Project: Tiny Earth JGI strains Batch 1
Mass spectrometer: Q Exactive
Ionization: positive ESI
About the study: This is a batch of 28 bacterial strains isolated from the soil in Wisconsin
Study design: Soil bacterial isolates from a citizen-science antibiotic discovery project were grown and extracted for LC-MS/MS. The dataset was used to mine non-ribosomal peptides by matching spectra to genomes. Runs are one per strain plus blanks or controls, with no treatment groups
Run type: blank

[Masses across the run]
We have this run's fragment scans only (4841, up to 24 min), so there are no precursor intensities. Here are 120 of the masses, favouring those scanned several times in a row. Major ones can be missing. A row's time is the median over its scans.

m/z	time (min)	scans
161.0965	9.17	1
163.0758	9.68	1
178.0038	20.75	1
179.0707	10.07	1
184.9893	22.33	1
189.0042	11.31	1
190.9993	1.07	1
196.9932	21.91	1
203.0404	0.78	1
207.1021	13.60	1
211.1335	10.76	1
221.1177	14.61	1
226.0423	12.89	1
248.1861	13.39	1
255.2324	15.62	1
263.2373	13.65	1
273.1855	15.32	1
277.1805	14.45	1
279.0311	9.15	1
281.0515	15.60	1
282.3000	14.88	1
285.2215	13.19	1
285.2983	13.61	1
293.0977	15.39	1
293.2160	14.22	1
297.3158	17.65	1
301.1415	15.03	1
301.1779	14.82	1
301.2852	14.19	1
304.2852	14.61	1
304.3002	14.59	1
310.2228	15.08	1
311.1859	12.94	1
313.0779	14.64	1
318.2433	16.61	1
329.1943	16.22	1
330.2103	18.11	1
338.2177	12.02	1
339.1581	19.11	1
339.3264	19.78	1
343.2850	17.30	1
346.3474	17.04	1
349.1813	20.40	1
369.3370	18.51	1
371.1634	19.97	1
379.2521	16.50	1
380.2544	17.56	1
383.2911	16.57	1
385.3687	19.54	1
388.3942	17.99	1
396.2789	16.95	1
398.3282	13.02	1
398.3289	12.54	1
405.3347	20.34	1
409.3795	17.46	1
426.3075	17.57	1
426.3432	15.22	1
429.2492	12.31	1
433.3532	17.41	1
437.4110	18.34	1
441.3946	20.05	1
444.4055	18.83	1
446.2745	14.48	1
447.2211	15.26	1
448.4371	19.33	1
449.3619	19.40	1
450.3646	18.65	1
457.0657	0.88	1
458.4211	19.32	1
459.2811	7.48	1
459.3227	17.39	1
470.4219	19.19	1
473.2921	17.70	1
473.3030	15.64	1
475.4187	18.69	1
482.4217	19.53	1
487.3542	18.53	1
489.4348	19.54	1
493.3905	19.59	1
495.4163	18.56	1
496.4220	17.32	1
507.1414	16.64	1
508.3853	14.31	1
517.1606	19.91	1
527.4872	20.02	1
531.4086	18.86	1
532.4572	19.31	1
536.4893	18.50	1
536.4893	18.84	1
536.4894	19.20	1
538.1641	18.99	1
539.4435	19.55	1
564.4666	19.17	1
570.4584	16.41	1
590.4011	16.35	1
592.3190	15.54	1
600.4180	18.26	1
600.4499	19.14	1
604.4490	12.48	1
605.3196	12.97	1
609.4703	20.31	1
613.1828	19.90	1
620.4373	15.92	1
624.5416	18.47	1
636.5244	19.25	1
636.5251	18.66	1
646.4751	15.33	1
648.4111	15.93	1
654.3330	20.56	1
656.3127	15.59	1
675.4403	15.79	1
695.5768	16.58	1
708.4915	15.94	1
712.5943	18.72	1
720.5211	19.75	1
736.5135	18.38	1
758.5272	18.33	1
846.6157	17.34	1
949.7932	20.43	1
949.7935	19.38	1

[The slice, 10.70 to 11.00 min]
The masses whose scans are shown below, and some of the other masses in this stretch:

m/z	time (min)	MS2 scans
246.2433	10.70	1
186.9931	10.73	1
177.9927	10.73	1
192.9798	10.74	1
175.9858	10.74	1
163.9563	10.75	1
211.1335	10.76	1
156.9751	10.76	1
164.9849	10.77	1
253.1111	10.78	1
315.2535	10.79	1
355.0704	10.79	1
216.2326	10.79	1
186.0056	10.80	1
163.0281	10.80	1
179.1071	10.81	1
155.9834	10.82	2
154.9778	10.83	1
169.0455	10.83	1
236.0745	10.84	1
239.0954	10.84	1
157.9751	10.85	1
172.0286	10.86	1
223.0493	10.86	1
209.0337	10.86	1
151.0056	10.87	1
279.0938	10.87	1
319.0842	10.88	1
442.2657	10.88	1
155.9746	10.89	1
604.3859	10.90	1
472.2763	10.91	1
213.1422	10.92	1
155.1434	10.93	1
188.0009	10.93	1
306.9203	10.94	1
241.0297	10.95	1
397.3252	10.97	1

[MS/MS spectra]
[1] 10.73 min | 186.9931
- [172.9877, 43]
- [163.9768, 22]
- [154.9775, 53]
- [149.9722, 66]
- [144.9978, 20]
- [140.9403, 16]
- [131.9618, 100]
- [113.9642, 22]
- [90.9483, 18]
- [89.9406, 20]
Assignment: Likely inorganic or metal-containing ion.

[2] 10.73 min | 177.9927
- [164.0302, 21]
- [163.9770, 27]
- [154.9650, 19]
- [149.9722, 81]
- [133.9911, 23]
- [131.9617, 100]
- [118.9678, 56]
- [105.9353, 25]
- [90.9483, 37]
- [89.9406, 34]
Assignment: Likely inorganic or metal-containing ion.

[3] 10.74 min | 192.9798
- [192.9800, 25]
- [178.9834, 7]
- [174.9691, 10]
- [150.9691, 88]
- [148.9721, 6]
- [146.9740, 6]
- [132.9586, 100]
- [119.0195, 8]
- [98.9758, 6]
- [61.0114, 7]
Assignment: Likely iron adduct ion: FeC4H9O5+.

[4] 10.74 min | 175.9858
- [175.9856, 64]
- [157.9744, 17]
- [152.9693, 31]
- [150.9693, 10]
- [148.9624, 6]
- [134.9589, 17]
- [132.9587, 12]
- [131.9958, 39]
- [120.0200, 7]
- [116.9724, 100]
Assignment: Likely inorganic or metal-containing ion.

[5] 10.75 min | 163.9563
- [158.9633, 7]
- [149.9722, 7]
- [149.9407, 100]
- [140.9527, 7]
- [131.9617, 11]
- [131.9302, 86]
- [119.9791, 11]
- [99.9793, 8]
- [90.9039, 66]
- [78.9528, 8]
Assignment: Likely inorganic or metal-containing ion.

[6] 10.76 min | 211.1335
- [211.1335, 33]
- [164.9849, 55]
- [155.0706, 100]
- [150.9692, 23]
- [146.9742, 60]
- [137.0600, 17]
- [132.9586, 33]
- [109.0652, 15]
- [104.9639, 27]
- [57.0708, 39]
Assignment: Neutral losses: C4H8 to 155.0706. Composition C12H19O3+; not identified further.

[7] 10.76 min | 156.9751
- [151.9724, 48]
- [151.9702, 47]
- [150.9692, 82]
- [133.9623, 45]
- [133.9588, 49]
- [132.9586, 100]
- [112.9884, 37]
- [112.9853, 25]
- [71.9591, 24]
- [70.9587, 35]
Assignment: Likely inorganic or metal-containing ion.

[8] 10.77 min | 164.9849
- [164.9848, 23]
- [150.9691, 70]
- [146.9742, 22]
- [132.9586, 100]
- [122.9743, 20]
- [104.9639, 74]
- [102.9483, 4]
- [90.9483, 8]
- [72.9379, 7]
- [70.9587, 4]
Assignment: Likely inorganic or metal-containing ion.

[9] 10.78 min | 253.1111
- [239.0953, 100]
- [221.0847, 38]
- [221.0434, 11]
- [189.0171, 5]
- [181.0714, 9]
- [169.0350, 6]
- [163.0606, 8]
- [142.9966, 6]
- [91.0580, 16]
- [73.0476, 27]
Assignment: Neutral losses: CH4O to 221.0847, C6H10O5 to 91.0580, C6H12O6 to 73.0476. Ranked ion formulas (unconfirmed): C10H21O5S+ 0.14.

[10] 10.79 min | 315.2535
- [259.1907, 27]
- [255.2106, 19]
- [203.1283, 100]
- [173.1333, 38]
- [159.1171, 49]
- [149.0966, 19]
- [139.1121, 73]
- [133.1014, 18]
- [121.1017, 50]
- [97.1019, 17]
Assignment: Tentative: Dibutyl sebacate (C18H34O4, [M+H]+), CCCCOC(=O)CCCCCCCCC(=O)OCCCC, or a close isomer.

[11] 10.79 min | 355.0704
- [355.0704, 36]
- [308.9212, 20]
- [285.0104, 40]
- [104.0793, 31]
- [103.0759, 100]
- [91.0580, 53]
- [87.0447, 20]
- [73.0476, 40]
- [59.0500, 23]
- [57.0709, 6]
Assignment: Low-mass fragments fit 103.0759 C5H11O2+, 87.0447 C4H7O2+, 59.0500 C3H7O+.

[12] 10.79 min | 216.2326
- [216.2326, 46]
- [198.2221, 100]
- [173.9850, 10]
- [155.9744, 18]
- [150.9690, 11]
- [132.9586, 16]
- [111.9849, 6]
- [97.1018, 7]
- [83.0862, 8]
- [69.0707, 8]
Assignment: Neutral losses: H2O to 198.2221. A weak lead: SPB 13:0;O, C13H29NO, [M+H]+.

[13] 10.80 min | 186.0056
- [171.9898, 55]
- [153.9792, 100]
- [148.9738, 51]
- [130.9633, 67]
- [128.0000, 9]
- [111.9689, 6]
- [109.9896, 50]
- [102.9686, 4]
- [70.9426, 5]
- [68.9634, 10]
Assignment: Likely inorganic or metal-containing ion.

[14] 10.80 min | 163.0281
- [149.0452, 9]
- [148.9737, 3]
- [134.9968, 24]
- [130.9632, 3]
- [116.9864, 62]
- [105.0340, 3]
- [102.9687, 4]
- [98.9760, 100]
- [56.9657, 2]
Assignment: Likely inorganic or metal-containing ion.

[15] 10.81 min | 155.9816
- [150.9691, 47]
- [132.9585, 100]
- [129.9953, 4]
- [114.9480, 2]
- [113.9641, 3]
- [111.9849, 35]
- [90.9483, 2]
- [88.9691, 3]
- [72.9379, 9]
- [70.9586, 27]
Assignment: Likely inorganic or metal-containing ion.

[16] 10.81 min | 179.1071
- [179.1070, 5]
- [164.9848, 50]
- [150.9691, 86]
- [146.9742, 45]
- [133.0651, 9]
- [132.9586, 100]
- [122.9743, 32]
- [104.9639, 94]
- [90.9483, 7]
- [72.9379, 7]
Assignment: C11H15O2+; most likely C11H14O2 as [M+H]+. No structure assigned. Some main peaks are unassigned, so the spectrum may be mixed.

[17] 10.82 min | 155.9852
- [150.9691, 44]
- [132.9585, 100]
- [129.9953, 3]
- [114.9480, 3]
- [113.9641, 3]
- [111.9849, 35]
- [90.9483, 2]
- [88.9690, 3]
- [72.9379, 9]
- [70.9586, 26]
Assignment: Likely inorganic or metal-containing ion.

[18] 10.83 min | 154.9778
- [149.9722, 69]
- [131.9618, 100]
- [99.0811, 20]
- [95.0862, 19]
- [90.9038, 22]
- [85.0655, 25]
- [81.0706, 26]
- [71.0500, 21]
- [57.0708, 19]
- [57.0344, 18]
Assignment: No confident match or formula.

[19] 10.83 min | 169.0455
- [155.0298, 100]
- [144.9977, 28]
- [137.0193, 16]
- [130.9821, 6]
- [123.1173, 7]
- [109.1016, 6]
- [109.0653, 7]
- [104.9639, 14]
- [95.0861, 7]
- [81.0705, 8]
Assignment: Neutral losses: CH4O to 137.0193. Low-mass fragments fit 81.0705 C6H9+.

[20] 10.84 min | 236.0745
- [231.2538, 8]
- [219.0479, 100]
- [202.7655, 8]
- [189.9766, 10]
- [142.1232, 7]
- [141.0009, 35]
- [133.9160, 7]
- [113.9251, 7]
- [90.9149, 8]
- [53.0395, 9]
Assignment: Composition C12H14NO2S+; not identified further.

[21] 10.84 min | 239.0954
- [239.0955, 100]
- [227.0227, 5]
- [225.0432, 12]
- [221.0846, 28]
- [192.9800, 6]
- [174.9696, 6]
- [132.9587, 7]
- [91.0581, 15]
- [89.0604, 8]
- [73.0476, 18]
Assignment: Likely siloxane background ion.

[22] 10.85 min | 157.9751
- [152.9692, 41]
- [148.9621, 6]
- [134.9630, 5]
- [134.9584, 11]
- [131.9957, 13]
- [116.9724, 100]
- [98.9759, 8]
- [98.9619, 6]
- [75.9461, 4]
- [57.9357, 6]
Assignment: Likely inorganic or metal-containing ion.

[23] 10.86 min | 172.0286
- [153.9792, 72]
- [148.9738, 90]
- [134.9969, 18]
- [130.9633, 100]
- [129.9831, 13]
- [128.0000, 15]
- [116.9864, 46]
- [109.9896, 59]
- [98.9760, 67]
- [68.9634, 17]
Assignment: Likely inorganic or metal-containing ion.

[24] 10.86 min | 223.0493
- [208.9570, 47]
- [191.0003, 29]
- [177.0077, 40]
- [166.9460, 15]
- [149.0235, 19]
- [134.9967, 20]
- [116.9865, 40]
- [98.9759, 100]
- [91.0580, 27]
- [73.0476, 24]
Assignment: Likely calcium adduct ion: CaC7H14NO3Na+.

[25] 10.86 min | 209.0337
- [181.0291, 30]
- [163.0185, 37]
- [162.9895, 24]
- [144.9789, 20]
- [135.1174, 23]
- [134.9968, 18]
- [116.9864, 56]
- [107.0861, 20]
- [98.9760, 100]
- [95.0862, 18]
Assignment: Likely calcium adduct ion: CaC6H12NO3Na+.

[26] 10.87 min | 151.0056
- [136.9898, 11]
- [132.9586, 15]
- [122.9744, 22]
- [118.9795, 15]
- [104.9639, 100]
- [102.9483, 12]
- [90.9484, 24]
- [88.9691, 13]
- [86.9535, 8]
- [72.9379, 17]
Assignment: Likely inorganic or metal-containing ion.

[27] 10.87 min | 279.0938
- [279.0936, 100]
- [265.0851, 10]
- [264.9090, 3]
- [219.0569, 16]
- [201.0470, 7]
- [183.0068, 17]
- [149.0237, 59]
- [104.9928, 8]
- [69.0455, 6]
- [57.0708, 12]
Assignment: Neutral losses: C6H6 to 201.0470. Best ion formula, uncertain: C18H16OP+. The call may need more than this one scan.

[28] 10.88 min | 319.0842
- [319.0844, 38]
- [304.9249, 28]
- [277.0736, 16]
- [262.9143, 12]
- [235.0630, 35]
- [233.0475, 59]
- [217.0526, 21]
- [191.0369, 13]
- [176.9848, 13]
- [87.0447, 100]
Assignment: Neutral losses: C2H2O to 277.0736. Low-mass fragments fit 87.0447 C4H7O2+.

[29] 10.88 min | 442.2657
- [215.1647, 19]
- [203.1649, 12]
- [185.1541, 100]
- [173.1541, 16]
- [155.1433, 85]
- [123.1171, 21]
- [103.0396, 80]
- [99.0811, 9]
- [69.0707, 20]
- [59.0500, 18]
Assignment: C19H40NO10+; most likely C19H36O10 as [M+NH4]+. No structure assigned.

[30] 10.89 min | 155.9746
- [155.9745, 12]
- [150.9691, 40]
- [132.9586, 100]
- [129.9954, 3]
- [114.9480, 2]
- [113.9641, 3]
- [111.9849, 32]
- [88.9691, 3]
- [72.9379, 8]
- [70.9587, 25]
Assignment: Likely inorganic or metal-containing ion.

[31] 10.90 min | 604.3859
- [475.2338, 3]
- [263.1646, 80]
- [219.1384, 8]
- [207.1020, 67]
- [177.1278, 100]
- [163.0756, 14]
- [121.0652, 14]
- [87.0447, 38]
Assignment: Likely Cc1cc(CCC(=O)OCCOCCOCCOC(=O)CCc2cc(C)c(O)c(C(C)(C)C)c2)cc(C(C)(C)C)c1O (C34H50O8, [M+NH4]+). Class: Benzene and substituted derivatives.
Structure candidates for C34H50O8 [M+NH4]+, most likely first: 0.73 Cc1cc(CCC(=O)OCCOCCOCCOC(=O)CCc2cc(C)c(O)c(C(C)(C)C)c2)cc(C(C)(C)C)c1O | 0.27 other

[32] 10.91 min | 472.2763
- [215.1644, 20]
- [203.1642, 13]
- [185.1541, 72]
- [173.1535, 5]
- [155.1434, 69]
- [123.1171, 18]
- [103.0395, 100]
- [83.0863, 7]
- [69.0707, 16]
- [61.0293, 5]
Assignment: C20H42NO11+; most likely C20H38O11 as [M+NH4]+. No structure assigned.

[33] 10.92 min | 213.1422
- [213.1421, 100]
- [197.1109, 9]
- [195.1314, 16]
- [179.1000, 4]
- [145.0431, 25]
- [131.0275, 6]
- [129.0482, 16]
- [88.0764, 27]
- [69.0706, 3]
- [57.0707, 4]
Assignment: Neutral losses: H2O to 195.1314. Low-mass fragments fit 69.0706 C5H9+, 57.0707 C4H9+.

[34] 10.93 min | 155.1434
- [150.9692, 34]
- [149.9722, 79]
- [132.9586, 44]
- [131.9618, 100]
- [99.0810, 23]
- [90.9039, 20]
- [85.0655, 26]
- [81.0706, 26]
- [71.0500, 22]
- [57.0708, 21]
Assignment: Neutral losses: C4H8 to 99.0810. C10H19O+; most likely C10H18O as [M+H]+. No structure assigned. Some main peaks are unassigned, so the spectrum may be mixed.

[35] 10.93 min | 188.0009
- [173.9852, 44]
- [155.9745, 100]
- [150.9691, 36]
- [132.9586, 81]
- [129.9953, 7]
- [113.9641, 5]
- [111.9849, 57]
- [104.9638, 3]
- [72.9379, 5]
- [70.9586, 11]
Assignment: Likely inorganic or metal-containing ion.

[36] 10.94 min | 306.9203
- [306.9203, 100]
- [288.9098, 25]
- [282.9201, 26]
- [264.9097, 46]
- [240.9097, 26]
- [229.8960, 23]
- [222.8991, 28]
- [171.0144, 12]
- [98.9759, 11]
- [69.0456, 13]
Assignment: Likely inorganic or metal-containing ion.

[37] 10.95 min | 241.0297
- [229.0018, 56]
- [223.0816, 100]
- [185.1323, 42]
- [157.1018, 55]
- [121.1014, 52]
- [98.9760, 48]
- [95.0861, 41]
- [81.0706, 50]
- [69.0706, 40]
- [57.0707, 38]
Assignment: Not annotated.

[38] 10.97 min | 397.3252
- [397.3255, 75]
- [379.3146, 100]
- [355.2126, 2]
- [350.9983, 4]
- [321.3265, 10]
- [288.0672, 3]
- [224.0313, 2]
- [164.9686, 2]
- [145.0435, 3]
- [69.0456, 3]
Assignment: Neutral losses: H2O to 379.3146. Ranked ion formulas (unconfirmed): C23H45N2OS+ 0.33.

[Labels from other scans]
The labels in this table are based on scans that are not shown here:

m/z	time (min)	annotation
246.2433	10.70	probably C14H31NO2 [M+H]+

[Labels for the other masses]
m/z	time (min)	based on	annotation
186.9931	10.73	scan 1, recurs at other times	probably an inorganic or metal-containing ion (perhaps background, or a peak's tail)
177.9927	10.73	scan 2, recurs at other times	probably an inorganic or metal-containing ion (perhaps background, or a peak's tail)
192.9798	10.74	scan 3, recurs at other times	probably an iron adduct ion (perhaps background, or a peak's tail)
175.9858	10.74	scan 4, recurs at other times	probably an inorganic or metal-containing ion (perhaps background, or a peak's tail)
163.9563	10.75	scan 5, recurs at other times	probably an inorganic or metal-containing ion (perhaps background, or a peak's tail)
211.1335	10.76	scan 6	probably C12H19O3+
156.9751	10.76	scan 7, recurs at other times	probably an inorganic or metal-containing ion (perhaps background, or a peak's tail)
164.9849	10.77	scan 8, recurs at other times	probably an inorganic or metal-containing ion (perhaps background, or a peak's tail)
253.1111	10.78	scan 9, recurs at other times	unassigned (perhaps background, or a peak's tail)
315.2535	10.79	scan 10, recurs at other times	tentatively Dibutyl sebacate or an isomer, C18H34O4 [M+H]+, usually a lab contaminant (perhaps background, or a peak's tail)
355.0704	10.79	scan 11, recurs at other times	unassigned (perhaps background, or a peak's tail)
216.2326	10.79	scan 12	tentatively SPB 13:0;O, C13H29NO [M+H]+
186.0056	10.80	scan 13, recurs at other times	probably an inorganic or metal-containing ion (perhaps background, or a peak's tail)
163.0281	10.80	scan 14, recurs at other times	probably an inorganic or metal-containing ion (perhaps background, or a peak's tail)
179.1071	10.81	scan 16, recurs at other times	probably C11H14O2 [M+H]+ (the spectrum may be mixed) (perhaps background, or a peak's tail)
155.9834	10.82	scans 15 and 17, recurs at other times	probably an inorganic or metal-containing ion (perhaps background, or a peak's tail)
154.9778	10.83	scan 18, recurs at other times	unassigned (perhaps background, or a peak's tail)
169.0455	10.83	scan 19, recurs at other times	unassigned (perhaps background, or a peak's tail)
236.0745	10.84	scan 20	C12H14NO2S+
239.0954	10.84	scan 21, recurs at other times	probably a siloxane background ion (perhaps background, or a peak's tail)
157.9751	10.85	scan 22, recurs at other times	probably an inorganic or metal-containing ion (perhaps background, or a peak's tail)
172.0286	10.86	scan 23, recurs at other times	probably an inorganic or metal-containing ion (perhaps background, or a peak's tail)
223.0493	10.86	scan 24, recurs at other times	probably a calcium adduct ion (perhaps background, or a peak's tail)
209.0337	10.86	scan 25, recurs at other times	probably a calcium adduct ion (perhaps background, or a peak's tail)
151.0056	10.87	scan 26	probably an inorganic or metal-containing ion
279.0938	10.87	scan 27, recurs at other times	tentatively C18H16OP+ (perhaps background, or a peak's tail)
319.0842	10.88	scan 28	unassigned
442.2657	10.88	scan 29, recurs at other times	probably C19H36O10 [M+NH4]+ (perhaps background, or a peak's tail)
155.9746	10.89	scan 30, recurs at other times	probably an inorganic or metal-containing ion (perhaps background, or a peak's tail)
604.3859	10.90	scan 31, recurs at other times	likely Cc1cc(CCC(=O)OCCOCCOCCOC(=O)CCc2cc(C)c(O)c(C(C)(C)C)c2)cc(C(C)(C)C)c1O, C34H50O8 [M+NH4]+, usually a lab contaminant (perhaps background, or a peak's tail)
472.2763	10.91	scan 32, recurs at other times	probably C20H38O11 [M+NH4]+ (perhaps background, or a peak's tail)
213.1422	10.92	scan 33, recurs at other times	unassigned (perhaps background, or a peak's tail)
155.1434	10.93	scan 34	probably C10H18O [M+H]+ (the spectrum may be mixed)
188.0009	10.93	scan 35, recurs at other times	probably an inorganic or metal-containing ion (perhaps background, or a peak's tail)
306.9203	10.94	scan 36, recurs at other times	probably an inorganic or metal-containing ion (perhaps background, or a peak's tail)
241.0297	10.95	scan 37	unassigned
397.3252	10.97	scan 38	unassigned